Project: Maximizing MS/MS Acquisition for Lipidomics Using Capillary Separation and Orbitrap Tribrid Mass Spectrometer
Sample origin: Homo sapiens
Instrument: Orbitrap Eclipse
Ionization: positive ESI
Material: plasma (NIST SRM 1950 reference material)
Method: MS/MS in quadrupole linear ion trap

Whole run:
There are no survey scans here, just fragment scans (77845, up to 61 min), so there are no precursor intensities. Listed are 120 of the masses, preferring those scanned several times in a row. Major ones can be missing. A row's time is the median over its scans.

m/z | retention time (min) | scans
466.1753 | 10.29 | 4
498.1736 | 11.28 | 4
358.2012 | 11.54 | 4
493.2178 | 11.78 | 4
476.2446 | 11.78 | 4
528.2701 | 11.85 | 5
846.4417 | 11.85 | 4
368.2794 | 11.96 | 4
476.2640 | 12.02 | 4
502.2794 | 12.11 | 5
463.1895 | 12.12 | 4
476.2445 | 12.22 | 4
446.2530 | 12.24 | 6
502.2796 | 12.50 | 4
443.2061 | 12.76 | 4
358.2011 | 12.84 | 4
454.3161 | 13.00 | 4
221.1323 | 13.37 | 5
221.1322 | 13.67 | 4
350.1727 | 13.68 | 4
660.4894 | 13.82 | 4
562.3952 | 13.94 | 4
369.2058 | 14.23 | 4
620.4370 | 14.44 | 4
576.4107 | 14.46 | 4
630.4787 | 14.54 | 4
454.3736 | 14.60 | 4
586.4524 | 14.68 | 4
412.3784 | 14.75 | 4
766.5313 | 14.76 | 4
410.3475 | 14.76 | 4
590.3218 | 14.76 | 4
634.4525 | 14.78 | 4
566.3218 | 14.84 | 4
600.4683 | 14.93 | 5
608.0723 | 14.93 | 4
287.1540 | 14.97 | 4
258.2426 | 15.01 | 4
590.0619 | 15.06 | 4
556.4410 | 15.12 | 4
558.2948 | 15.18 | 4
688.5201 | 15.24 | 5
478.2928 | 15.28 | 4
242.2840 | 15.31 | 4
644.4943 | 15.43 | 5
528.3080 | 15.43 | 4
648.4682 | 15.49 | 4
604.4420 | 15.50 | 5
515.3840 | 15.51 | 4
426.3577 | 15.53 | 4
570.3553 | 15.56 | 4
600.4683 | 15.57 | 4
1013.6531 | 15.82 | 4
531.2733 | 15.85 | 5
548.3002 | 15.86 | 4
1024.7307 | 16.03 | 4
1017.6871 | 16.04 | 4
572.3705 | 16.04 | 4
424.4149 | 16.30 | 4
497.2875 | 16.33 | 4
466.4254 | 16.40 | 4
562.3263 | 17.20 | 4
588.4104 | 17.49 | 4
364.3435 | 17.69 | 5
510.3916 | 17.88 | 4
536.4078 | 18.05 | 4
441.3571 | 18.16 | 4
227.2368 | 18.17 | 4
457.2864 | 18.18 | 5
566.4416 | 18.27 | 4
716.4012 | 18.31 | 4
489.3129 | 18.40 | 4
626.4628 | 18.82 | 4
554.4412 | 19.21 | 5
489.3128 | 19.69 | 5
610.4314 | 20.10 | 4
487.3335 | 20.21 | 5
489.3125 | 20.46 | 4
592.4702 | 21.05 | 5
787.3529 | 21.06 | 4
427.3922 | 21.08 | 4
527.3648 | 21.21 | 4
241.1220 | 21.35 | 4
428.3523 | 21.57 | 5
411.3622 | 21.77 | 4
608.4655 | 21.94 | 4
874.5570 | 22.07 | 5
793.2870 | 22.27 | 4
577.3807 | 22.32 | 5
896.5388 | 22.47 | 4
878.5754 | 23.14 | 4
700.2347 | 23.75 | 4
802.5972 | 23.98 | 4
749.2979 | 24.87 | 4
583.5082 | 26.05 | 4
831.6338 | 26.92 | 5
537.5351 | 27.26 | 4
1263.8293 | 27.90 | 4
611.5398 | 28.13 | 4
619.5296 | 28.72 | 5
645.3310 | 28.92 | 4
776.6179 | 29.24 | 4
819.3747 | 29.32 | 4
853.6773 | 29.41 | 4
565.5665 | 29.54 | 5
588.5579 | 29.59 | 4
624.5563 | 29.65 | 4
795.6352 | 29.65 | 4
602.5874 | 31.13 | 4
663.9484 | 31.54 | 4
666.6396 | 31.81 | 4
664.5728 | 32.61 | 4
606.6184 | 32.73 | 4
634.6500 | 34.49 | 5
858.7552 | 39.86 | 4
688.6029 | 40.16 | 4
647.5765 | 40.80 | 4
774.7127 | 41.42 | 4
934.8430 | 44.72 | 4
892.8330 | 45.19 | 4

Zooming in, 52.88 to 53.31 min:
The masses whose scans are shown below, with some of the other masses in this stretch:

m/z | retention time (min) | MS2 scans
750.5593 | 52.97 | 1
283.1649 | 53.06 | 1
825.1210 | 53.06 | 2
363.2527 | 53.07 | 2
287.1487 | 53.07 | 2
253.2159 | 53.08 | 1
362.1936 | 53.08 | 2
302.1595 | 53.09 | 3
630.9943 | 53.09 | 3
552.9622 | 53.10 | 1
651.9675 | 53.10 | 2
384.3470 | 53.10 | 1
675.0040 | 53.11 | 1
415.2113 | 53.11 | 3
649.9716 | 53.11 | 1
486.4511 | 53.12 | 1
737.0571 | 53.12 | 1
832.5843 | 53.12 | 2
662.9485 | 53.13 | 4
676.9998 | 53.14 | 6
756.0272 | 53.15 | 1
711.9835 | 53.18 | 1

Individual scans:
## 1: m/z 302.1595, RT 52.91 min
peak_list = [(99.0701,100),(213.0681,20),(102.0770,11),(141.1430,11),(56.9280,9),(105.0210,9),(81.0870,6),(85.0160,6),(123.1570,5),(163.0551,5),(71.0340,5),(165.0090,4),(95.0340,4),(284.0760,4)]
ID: Ion formula probably C14H24NO6+. A better scan would help confirm this. Some main peaks are unassigned, so the spectrum may be mixed.

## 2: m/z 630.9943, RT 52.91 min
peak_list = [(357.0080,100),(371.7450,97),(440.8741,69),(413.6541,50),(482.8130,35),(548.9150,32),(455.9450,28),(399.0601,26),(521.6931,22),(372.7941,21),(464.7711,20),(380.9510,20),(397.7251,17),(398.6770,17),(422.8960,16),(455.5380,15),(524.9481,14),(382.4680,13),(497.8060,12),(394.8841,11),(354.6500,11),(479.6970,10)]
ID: Reads as inorganic or metal-containing ion. Estimated probability 0.65.

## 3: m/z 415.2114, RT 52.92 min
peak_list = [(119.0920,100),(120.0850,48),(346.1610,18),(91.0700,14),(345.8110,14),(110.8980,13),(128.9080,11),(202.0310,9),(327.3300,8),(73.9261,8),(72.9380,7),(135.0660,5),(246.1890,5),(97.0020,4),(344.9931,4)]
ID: Ion formula probably C24H31O6+. A better scan would help confirm this. Some main peaks are unassigned, so the spectrum may be mixed.

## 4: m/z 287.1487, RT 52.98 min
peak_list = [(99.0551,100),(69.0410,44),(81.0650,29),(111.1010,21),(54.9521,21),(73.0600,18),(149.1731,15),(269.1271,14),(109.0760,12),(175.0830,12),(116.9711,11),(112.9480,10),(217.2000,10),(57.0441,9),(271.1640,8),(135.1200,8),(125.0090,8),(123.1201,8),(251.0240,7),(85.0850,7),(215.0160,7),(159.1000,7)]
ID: No formula scored well. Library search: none.

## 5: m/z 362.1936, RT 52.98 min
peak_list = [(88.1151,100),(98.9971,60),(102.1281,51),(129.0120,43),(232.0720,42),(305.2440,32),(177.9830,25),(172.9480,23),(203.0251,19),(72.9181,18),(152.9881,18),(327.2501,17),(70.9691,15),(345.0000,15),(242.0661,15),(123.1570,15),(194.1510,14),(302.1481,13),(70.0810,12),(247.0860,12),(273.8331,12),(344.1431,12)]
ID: Ion formula probably C18H29NNaO5+. Another ion of the same compound would help confirm this.

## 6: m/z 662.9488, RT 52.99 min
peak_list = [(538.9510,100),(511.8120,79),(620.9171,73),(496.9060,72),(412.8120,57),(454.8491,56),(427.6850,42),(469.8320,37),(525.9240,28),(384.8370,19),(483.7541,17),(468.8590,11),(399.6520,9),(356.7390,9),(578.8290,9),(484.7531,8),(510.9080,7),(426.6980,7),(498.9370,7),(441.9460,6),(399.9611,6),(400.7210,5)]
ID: Reads as inorganic or metal-containing ion. Estimated probability 0.65.

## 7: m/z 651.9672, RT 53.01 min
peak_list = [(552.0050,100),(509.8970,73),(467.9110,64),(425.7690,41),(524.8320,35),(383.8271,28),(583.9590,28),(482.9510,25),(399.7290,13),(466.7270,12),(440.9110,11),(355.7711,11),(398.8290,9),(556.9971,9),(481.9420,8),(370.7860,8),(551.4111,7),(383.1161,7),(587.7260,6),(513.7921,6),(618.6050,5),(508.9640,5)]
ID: Reads as inorganic or metal-containing ion. Estimated probability 0.65.

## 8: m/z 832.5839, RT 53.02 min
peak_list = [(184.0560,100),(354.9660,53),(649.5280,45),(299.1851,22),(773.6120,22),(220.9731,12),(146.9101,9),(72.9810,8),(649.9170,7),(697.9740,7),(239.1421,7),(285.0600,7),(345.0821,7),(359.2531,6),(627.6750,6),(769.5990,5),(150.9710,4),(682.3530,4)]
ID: Ion formula probably C48H83NO8P+. A better scan would help confirm this.

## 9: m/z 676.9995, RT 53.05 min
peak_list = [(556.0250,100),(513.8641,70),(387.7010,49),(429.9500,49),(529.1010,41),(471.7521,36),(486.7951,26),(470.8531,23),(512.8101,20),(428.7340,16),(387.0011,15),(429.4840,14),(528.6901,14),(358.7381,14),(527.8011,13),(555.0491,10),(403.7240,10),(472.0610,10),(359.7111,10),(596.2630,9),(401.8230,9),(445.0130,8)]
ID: Reads as inorganic or metal-containing ion. A better scan would help confirm this. Estimated probability 0.77.

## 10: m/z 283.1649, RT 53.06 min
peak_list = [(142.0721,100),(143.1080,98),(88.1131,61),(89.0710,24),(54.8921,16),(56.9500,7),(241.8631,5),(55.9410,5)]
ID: Ion formula probably C14H23N2O4+. A better scan would help confirm this.

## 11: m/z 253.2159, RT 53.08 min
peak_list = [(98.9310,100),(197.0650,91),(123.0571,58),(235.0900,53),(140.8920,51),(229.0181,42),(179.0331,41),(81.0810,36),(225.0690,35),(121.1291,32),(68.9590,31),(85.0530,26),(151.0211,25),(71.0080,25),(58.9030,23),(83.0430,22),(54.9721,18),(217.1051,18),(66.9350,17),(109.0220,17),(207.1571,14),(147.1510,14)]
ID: No formula scored well. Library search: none.

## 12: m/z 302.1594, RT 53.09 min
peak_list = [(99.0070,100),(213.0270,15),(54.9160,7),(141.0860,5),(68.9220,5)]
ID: Ion formula probably C14H24NO6+. Estimated probability 0.57.
Peaks:
  m/z 99.0070 C4H3O3+

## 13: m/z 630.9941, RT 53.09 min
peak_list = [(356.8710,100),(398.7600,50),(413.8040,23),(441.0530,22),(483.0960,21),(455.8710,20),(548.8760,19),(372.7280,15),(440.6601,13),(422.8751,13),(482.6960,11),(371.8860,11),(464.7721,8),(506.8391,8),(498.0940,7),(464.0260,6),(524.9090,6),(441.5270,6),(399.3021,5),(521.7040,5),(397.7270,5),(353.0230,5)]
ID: Reads as inorganic or metal-containing ion. Estimated probability 0.65.

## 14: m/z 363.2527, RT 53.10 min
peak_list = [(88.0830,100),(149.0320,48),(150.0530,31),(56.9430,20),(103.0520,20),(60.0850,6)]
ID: Ion formula probably C22H35O4+. A better scan would help confirm this. Some main peaks are unassigned, so the spectrum may be mixed.

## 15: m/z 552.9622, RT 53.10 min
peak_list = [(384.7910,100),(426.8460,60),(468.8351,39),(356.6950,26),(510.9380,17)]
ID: Reads as inorganic or metal-containing ion. Estimated probability 0.65.

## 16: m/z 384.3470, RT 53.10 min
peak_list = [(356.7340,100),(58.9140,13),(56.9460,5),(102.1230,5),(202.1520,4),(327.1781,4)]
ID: Ion formula probably C23H46NO3+. Some main peaks are unassigned, so the spectrum may be mixed.

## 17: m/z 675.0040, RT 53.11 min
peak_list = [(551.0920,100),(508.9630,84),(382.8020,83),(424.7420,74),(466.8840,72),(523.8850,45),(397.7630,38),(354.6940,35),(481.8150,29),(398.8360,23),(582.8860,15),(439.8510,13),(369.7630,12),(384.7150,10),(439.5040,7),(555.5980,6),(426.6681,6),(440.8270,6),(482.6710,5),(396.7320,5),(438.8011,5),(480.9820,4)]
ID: Reads as inorganic or metal-containing ion. Estimated probability 0.65.

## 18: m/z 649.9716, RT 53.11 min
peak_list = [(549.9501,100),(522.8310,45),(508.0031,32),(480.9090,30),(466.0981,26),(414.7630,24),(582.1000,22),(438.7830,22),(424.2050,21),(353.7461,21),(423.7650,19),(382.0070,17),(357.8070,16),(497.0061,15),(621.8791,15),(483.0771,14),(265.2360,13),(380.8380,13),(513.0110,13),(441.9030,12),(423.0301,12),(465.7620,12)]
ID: Reads as inorganic or metal-containing ion. Estimated probability 0.65.

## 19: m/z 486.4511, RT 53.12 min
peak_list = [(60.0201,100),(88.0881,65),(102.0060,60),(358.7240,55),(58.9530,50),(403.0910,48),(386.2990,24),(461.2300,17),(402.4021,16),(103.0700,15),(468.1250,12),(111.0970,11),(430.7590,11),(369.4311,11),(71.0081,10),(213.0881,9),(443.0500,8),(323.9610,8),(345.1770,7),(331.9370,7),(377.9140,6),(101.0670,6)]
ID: Ion formula probably C29H60NO4+. Some main peaks are unassigned, so the spectrum may be mixed.

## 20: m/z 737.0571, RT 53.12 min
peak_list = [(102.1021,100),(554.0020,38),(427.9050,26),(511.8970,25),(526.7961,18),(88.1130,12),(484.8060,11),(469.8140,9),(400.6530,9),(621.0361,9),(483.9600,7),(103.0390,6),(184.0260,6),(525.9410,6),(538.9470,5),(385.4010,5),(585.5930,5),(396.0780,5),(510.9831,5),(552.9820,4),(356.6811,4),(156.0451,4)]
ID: No formula scored well. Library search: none.

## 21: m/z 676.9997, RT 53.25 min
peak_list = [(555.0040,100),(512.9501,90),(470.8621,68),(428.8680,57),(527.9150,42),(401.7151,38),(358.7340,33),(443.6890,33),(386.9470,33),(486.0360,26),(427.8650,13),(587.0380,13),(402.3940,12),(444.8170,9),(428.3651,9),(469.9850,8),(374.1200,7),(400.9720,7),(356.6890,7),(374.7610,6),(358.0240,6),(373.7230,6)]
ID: Reads as inorganic or metal-containing ion. Estimated probability 0.65.

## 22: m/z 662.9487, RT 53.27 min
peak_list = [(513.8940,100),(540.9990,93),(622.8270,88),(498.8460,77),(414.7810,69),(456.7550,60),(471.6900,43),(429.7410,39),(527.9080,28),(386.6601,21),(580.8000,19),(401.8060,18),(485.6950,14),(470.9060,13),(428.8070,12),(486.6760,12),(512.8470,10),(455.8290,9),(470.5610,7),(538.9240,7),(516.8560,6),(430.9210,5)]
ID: Reads as inorganic or metal-containing ion. Estimated probability 0.65.

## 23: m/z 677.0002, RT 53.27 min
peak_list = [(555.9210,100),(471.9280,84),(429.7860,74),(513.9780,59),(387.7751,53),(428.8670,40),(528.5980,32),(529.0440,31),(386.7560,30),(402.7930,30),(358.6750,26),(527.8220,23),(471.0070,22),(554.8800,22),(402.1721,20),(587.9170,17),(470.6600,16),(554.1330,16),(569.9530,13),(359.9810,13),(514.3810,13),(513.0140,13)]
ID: Reads as inorganic or metal-containing ion. Estimated probability 0.65.

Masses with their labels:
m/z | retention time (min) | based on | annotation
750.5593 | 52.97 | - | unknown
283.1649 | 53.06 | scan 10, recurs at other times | tentatively C14H23N2O4+ (perhaps background, or a peak's tail)
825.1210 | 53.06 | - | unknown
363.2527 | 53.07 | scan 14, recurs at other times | tentatively C22H35O4+ (the spectrum may be mixed) (perhaps background, or a peak's tail)
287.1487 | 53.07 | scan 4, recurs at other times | unknown (perhaps background, or a peak's tail)
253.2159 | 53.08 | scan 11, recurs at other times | unknown (perhaps background, or a peak's tail)
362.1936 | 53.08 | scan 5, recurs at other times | tentatively C18H29NNaO5+ (perhaps background, or a peak's tail)
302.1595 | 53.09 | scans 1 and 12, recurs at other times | tentatively C14H24NO6+ (the spectrum may be mixed) (perhaps background, or a peak's tail)
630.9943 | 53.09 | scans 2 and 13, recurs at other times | probably an inorganic or metal-containing ion (perhaps background, or a peak's tail)
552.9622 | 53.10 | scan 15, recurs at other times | probably an inorganic or metal-containing ion (perhaps background, or a peak's tail)
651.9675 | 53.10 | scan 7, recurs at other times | probably an inorganic or metal-containing ion (perhaps background, or a peak's tail)
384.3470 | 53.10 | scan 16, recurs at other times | tentatively C23H46NO3+ (the spectrum may be mixed) (perhaps background, or a peak's tail)
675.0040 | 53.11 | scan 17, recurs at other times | probably an inorganic or metal-containing ion (perhaps background, or a peak's tail)
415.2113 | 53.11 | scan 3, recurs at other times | tentatively C24H31O6+ (the spectrum may be mixed) (perhaps background, or a peak's tail)
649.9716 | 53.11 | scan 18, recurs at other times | probably an inorganic or metal-containing ion (perhaps background, or a peak's tail)
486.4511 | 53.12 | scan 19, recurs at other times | tentatively C29H60NO4+ (the spectrum may be mixed) (perhaps background, or a peak's tail)
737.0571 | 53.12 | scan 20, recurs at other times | unknown (perhaps background, or a peak's tail)
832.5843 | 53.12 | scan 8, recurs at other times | tentatively C48H83NO8P+ (perhaps background, or a peak's tail)
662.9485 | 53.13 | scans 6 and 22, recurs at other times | probably an inorganic or metal-containing ion (perhaps background, or a peak's tail)
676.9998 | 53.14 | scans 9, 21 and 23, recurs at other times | probably an inorganic or metal-containing ion (perhaps background, or a peak's tail)
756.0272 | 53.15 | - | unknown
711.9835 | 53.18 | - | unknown